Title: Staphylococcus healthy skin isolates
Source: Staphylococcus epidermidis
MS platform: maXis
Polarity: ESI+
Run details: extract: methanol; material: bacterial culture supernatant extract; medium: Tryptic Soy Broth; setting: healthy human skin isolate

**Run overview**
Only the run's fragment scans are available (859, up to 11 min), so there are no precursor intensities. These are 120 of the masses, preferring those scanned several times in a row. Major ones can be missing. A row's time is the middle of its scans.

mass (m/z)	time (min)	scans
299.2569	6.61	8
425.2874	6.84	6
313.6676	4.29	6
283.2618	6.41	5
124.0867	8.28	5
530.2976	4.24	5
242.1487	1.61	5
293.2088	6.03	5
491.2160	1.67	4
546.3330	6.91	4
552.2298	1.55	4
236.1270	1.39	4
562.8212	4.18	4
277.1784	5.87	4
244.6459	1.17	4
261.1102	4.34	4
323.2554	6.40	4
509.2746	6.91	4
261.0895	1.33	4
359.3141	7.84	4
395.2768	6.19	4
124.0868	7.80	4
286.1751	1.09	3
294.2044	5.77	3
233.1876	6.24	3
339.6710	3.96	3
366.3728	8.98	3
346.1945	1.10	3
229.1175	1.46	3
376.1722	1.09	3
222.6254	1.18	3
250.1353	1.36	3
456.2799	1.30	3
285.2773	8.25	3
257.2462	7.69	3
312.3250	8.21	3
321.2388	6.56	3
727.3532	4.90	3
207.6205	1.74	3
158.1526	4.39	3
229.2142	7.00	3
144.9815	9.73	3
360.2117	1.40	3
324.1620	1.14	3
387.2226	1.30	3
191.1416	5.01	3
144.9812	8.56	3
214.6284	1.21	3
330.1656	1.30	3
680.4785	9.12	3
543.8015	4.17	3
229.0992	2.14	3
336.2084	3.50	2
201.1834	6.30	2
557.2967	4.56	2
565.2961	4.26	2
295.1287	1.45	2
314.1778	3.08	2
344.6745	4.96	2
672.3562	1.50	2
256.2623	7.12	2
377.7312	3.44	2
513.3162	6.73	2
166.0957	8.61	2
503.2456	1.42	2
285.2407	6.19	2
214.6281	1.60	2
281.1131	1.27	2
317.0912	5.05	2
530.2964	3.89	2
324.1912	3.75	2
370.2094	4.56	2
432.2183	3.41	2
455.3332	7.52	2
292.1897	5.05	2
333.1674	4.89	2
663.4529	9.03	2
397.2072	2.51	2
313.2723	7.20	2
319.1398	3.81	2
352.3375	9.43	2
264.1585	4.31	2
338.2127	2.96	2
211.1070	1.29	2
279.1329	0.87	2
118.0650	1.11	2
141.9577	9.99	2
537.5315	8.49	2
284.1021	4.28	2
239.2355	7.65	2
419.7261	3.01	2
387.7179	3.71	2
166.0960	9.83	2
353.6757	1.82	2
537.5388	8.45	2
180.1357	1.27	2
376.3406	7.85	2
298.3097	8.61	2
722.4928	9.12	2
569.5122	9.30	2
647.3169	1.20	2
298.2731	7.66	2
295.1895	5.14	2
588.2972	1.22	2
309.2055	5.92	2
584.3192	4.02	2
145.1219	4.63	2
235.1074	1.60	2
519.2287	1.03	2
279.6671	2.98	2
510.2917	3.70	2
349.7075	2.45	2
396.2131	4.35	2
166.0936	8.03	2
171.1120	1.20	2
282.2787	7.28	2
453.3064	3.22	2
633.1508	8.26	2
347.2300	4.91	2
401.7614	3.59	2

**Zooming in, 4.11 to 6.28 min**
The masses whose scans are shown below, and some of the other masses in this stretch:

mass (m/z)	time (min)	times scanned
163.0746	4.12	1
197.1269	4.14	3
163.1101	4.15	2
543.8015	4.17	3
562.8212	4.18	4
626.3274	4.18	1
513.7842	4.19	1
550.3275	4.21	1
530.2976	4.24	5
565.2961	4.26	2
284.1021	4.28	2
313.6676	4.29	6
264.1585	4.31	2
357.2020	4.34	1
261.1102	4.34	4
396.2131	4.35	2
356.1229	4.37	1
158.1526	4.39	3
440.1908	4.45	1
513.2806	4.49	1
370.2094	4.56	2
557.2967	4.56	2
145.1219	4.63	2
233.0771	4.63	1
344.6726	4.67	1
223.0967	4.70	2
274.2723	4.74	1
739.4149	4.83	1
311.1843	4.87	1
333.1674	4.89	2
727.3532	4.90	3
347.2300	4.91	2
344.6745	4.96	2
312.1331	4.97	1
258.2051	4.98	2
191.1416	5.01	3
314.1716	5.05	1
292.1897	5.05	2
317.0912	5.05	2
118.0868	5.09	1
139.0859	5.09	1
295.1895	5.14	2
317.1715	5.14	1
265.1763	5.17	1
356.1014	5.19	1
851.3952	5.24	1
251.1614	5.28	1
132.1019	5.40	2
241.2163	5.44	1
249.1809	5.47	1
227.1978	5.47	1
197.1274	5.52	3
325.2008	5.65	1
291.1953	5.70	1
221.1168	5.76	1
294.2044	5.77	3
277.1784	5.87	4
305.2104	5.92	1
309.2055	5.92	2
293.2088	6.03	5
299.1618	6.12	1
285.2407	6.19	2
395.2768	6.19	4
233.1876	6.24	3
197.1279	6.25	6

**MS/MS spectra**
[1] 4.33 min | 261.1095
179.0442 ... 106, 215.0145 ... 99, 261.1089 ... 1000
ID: Tentative composition C15H17O4+. This scan alone may not settle the call.

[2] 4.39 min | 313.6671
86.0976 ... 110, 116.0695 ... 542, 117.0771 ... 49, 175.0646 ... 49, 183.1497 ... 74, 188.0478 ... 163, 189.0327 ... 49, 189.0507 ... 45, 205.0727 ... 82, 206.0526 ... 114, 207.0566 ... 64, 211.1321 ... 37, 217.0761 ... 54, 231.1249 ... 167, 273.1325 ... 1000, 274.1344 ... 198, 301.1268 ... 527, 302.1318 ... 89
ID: Low-mass fragments fit 86.0976 C5H12N+.

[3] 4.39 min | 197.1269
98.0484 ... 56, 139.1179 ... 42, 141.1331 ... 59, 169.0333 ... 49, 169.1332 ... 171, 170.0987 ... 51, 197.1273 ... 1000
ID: C10H17N2O2+; most likely C10H16N2O2 as [M+H]+. No structure assigned. This scan alone may not settle the call. Confidence 0.78.
Peak formulas, by exact mass:
- 169.1332 C9H17N2O+ (CO lost)
- 197.1273 C10H17N2O2+ (precursor)

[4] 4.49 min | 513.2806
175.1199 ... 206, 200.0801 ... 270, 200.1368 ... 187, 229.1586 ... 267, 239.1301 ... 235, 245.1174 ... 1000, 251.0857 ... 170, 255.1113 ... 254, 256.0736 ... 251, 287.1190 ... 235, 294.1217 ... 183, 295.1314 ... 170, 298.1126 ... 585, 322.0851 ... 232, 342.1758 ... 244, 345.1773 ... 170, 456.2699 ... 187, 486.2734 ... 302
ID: Mass differences fit HCN to 486.2734.

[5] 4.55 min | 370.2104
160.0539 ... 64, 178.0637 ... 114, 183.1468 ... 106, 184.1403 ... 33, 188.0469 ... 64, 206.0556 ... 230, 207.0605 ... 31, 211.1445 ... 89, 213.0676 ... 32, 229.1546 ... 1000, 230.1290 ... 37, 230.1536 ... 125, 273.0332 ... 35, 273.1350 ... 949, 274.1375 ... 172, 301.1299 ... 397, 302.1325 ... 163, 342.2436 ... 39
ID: Ranked ion formulas (unconfirmed): C21H28N3O3+, score 0.25.

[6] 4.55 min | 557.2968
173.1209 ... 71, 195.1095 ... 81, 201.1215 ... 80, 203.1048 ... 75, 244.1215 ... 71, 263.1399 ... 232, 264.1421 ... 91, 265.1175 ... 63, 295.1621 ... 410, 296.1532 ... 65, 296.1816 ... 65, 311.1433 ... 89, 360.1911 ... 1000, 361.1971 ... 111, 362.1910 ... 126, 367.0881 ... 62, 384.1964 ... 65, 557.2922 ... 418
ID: C29H41N4O7+; most likely C29H40N4O7 as [M+H]+. No structure assigned. This scan alone may not settle the call. Confidence 0.74.
Peak formulas, by exact mass:
- 195.1095 C5H15N4O4+
- 201.1215 C9H17N2O3+
- 265.1175 C13H17N2O4+
- 296.1816 C11H26N3O6+
- 384.1964 C26H26NO2+
- 557.2922 C29H41N4O7+ (precursor)

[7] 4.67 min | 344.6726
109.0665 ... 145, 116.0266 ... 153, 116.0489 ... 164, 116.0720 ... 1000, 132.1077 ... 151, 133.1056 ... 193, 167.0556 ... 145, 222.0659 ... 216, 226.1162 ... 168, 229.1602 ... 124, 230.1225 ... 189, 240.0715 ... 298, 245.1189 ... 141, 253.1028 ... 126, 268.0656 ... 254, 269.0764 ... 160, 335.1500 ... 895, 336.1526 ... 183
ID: Low-mass fragments fit 116.0720 C5H10NO2+, 109.0665 C7H9O+.

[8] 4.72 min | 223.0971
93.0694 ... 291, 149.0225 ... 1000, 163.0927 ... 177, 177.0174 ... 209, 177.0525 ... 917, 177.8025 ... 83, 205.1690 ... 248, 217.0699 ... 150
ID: [M+H]+ of C12H14O4; best candidate, uncertain: Diethyl phthalate, CCOC(=O)c1ccccc1C(=O)OCC. Confidence 0.61.
Chance of each structure for C12H14O4 [M+H]+:
- Diethyl phthalate, CCOC(=O)c1ccccc1C(=O)OCC: 61%
- not listed: 39%
Peak formulas, by exact mass:
- 93.0694 C7H9+ (C5H6O4 lost)
- 149.0225 C8H5O3+ (C4H10O lost)
- 177.0525 C10H9O3+ (C2H6O lost)

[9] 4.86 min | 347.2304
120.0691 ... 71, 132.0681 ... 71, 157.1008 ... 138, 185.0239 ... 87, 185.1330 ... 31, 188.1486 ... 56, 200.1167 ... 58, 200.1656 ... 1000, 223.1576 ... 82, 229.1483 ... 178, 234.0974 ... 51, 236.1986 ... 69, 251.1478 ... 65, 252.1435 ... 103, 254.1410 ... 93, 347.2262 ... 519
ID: Ranked ion formulas (unconfirmed): C20H31N2O3+, score 0.15.

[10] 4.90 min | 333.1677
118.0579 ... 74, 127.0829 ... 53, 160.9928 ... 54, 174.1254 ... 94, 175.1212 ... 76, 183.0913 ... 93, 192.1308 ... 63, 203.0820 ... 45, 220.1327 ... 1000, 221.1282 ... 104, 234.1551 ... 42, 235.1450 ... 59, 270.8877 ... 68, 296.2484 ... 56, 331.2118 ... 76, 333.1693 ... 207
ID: C17H26NaO5+; most likely C17H26O5 as [M+Na]+. No structure assigned. This ion alone may not settle the call. Confidence 0.78.

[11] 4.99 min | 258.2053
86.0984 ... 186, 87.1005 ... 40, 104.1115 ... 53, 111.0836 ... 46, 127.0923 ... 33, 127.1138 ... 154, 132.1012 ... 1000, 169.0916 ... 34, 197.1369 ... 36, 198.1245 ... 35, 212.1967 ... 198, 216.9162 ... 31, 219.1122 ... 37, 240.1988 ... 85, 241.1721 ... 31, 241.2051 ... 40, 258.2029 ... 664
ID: C14H28NO3+; most likely C14H27NO3 as [M+H]+. No structure assigned. This scan alone may not settle the call. Confidence 0.86.
Peak formulas, by exact mass:
- 132.1012 C6H14NO2+ (C8H14O lost)
- 258.2029 C14H28NO3+ (precursor)

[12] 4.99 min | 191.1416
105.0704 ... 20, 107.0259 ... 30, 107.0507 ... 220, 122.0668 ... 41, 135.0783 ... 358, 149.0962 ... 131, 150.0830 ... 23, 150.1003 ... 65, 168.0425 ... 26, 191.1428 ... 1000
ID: The ion is C13H19O+.

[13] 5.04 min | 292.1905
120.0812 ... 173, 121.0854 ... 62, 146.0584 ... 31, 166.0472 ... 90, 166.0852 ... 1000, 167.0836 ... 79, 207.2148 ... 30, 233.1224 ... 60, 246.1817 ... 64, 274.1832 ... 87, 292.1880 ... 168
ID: C17H26NO3+; most likely C17H25NO3 as [M+H]+. No structure assigned. This scan alone may not settle the call. Confidence 0.87.
Chance of each structure for C17H25NO3 [M+H]+:
- Phe-C8:0, CCCCCCCC(=O)NC(Cc1ccccc1)C(=O)O: 23%
- CC(C)CCCCC(=O)NC(Cc1ccccc1)C(=O)O (in silico): 5%
- CCC(C)CCCC(=O)NC(Cc1ccccc1)C(=O)O (in silico): 3%
- not listed: 69%
Peak formulas, by exact mass:
- 120.0812 C8H10N+ (C9H16O3 lost)
- 166.0852 C9H12NO2+ (C8H14O lost)
- 292.1880 C17H26NO3+ (precursor)

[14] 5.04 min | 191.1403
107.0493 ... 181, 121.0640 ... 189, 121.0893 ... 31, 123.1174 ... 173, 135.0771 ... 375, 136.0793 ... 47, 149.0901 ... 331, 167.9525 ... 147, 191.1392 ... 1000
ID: Mass differences fit C4H8 to 135.0771. Low-mass fragments fit 123.1174 C9H15+.

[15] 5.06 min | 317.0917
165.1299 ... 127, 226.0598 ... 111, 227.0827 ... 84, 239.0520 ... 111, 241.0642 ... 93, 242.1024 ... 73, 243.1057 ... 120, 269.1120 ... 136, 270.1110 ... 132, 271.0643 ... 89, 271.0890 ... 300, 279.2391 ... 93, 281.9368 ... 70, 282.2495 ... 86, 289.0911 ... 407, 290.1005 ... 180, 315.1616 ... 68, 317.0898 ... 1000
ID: The ion is C19H13N2O3+. This scan alone may not settle the call.

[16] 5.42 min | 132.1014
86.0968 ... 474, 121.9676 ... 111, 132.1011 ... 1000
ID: Tentatively Leucine, CC(C)CC(N)C(=O)O or a related isomer (C6H13NO2, [M+H]+). This scan alone may not settle the call. Confidence 0.53.
Peak formulas, by exact mass:
- 86.0968 C5H12N+ (CH2O2 lost)
- 132.1011 C6H14NO2+ (precursor)

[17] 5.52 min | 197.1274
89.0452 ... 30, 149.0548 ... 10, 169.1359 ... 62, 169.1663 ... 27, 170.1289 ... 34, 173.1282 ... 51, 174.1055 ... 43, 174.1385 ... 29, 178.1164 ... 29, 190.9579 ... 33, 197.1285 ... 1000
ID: Tentative composition C10H17N2O2+. This scan alone may not settle the call.

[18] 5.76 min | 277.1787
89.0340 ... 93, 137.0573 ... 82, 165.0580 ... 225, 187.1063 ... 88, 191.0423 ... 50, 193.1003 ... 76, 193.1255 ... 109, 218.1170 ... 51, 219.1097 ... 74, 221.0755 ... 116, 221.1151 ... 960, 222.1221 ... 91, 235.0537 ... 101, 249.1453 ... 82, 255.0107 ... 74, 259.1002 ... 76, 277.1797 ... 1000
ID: Tentative composition C17H25O3+. This scan alone may not settle the call. Confidence 0.81.
Peak formulas, by exact mass:
- 193.1003 C15H13+
- 221.1151 C13H17O3+ (C4H8 lost)
- 249.1453 C15H21O3+ (C2H4 lost)
- 277.1797 C17H25O3+ (precursor)

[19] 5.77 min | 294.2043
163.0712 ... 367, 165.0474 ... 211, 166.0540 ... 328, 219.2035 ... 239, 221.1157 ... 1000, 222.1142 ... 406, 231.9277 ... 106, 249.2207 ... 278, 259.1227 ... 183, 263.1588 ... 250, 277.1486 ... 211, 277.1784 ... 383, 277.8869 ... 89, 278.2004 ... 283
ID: The ion is C17H28NO3+. This scan alone may not settle the call. Much of the strong signal is not assigned to this ion.

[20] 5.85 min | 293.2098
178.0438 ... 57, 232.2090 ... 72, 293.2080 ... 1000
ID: Tentative composition C18H29O3+. This scan alone may not settle the call.

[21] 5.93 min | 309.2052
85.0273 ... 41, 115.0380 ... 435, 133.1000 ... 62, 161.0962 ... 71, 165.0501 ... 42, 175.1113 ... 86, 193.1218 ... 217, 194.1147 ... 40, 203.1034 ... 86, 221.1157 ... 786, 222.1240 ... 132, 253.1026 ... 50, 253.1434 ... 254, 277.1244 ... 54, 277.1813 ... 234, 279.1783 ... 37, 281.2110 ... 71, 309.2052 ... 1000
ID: C18H29O4+; most likely C18H28O4 as [M+H]+. No structure assigned. Confidence 0.89.
Peak formulas, by exact mass:
- 85.0273 C4H5O2+
- 115.0380 C5H7O3+ (C13H22O lost)
- 133.1000 C10H13+ (C8H16O4 lost)
- 161.0962 C11H13O+ (C7H16O3 lost)
- 175.1113 C12H15O+ (C6H14O3 lost)
- 193.1218 C12H17O2+ (C6H12O2 lost)
- 221.1157 C13H17O3+ (C5H12O lost)
- 253.1434 C14H21O4+ (C4H8 lost)
- 277.1813 C17H25O3+ (CH4O lost)
- 281.2110 C17H29O3+ (CO lost)
- 309.2052 C18H29O4+ (precursor)

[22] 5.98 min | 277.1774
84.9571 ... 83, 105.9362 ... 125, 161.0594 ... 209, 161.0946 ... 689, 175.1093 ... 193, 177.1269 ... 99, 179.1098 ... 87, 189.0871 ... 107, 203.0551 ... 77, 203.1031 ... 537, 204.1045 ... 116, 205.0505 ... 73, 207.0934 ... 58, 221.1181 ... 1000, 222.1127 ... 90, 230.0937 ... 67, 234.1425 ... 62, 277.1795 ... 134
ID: Tentative composition C17H25O3+. This scan alone may not settle the call. Confidence 0.87.
Peak formulas, by exact mass:
- 161.0594 C10H9O2+ (C7H16O lost)
- 161.0946 C11H13O+ (C6H12O2 lost)
- 177.1269 C12H17O+ (C5H8O2 lost)
- 221.1181 C13H17O3+ (C4H8 lost)
- 277.1795 C17H25O3+ (precursor)

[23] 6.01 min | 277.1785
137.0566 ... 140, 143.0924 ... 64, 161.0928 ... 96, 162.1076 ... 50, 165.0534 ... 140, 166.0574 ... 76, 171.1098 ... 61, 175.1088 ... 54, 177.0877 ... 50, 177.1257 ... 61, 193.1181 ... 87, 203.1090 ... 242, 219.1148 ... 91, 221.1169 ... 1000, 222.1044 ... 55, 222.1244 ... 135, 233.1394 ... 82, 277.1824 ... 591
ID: C17H25O3+; most likely C17H24O3 as [M+H]+. No structure assigned. Confidence 0.72.
Chance of each structure for C17H24O3 [M+H]+:
- CCCCC(=O)c1c(O)cc(O)c(CC=C(C)C)c1C: 14%
- butyl 2-[(4-hydroxyphenyl)methylidene]hexanoate, CCCCOC(=O)C(=Cc1ccc(O)cc1)CCCC: 7%
- CCCCC1=C(OC)C(=O)C(C)=C(CC=C(C)C)C1=O: 4%
- not listed: 75%
Peak formulas, by exact mass:
- 165.0534 C9H9O3+ (C8H16 lost)
- 177.1257 C12H17O+ (C5H8O2 lost)
- 221.1169 C13H17O3+ (C4H8 lost)
- 277.1824 C17H25O3+ (precursor)

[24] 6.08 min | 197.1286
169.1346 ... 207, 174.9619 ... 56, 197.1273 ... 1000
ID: C10H17N2O2+; most likely C10H16N2O2 as [M+H]+. No structure assigned. This scan alone may not settle the call. Confidence 0.71.
Peak formulas, by exact mass:
- 169.1346 C9H17N2O+ (CO lost)
- 197.1273 C10H17N2O2+ (precursor)

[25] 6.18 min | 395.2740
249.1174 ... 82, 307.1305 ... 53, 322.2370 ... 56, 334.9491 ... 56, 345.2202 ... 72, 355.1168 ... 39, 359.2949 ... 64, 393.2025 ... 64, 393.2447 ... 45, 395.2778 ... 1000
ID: Tentative composition C21H40NaO5+. This ion alone may not settle the call.

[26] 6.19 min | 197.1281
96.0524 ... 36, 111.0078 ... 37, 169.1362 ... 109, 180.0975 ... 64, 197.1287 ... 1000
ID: Tentative composition C10H17N2O2+.

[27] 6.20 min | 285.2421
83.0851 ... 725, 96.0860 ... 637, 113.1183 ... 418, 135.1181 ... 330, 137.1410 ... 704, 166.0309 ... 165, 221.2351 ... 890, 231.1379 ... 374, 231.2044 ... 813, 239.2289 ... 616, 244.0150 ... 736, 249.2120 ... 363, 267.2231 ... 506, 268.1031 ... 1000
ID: Low-mass fragments fit 83.0851 C6H11+.

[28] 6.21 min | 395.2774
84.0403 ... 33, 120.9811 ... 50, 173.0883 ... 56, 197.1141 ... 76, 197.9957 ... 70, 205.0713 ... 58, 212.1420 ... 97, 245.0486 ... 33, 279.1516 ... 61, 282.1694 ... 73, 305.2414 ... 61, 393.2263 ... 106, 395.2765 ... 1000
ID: Tentative composition C21H40NaO5+. This ion alone may not settle the call.

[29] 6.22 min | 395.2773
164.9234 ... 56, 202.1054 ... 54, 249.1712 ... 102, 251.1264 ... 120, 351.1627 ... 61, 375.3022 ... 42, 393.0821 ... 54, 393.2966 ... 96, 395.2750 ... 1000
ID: Tentative composition C21H40NaO5+. This ion alone may not settle the call.

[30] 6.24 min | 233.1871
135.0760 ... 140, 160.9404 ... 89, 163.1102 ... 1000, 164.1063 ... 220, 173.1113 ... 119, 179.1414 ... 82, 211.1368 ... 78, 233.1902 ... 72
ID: C16H25O+; most likely C16H24O as [M+H]+. No structure assigned. This scan alone may not settle the call. Confidence 0.74.
Peak formulas, by exact mass:
- 163.1102 C11H15O+ (C5H10 lost)
- 179.1414 C12H19O+ (C4H6 lost)
- 233.1902 C16H25O+ (precursor)

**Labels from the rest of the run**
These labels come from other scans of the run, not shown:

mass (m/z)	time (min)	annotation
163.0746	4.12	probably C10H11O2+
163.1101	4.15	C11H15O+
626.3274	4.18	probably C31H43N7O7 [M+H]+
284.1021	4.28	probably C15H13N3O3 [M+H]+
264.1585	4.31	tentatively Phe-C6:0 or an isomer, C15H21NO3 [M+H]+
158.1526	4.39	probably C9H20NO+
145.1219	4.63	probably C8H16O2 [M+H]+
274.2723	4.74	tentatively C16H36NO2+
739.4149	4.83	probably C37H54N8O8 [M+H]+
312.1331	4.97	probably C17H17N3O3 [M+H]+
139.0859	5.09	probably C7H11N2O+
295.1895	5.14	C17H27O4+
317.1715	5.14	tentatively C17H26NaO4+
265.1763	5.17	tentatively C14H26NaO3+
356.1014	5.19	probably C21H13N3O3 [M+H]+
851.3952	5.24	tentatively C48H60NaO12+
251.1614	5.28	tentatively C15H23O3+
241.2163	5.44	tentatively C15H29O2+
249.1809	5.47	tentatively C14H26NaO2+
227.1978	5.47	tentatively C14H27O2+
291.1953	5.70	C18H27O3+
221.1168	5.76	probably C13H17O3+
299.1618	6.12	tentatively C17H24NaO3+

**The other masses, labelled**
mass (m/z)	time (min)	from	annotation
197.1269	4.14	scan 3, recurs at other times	probably C10H16N2O2 [M+H]+ (perhaps background, or a peak's tail)
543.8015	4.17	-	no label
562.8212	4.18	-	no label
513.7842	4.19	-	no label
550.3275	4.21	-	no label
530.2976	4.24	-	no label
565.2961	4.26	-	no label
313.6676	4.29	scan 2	no label
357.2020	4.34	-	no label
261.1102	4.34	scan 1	tentatively C15H17O4+
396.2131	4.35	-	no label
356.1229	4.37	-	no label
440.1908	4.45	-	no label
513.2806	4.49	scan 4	no label
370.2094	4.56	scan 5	no label
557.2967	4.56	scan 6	probably C29H40N4O7 [M+H]+
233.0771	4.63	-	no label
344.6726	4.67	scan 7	no label
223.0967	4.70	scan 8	tentatively Diethyl phthalate, C12H14O4 [M+H]+, usually a lab contaminant
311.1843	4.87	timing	probably [M+H]+ of the molecule that gives 333.1674 (C17H26O5)
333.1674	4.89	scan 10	probably C17H26O5 [M+Na]+
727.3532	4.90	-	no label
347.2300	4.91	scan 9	no label
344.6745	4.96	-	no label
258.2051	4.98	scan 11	probably C14H27NO3 [M+H]+
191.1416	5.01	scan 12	probably C13H19O+
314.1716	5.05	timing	probably [M+Na]+ of the molecule that gives 292.1897 (C17H25NO3)
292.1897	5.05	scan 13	probably C17H25NO3 [M+H]+
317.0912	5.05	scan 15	probably C19H13N2O3+
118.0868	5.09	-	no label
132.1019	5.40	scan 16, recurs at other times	tentatively Leucine or an isomer, C6H13NO2 [M+H]+ (perhaps background, or a peak's tail)
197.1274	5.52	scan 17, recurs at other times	tentatively C10H17N2O2+ (perhaps background, or a peak's tail)
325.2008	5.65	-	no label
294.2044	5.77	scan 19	probably C17H28NO3+ (the spectrum may be mixed)
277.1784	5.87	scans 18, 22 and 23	probably C17H24O3 [M+H]+
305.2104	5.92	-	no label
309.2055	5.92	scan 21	probably C18H28O4 [M+H]+
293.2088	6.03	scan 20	tentatively C18H29O3+
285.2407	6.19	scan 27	no label
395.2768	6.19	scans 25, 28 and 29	tentatively C21H40NaO5+
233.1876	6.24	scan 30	probably C16H24O [M+H]+
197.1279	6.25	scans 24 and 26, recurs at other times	probably C10H16N2O2 [M+H]+ (perhaps background, or a peak's tail)

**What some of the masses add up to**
- At 4.89 min, 2 masses probably come from one molecule, C17H26O5: 333.1674 [M+Na]+ and 311.1843 [M+H]+.
- At 5.05 min, 2 masses probably come from one molecule, C17H25NO3: 292.1897 [M+H]+ and 314.1716 [M+Na]+.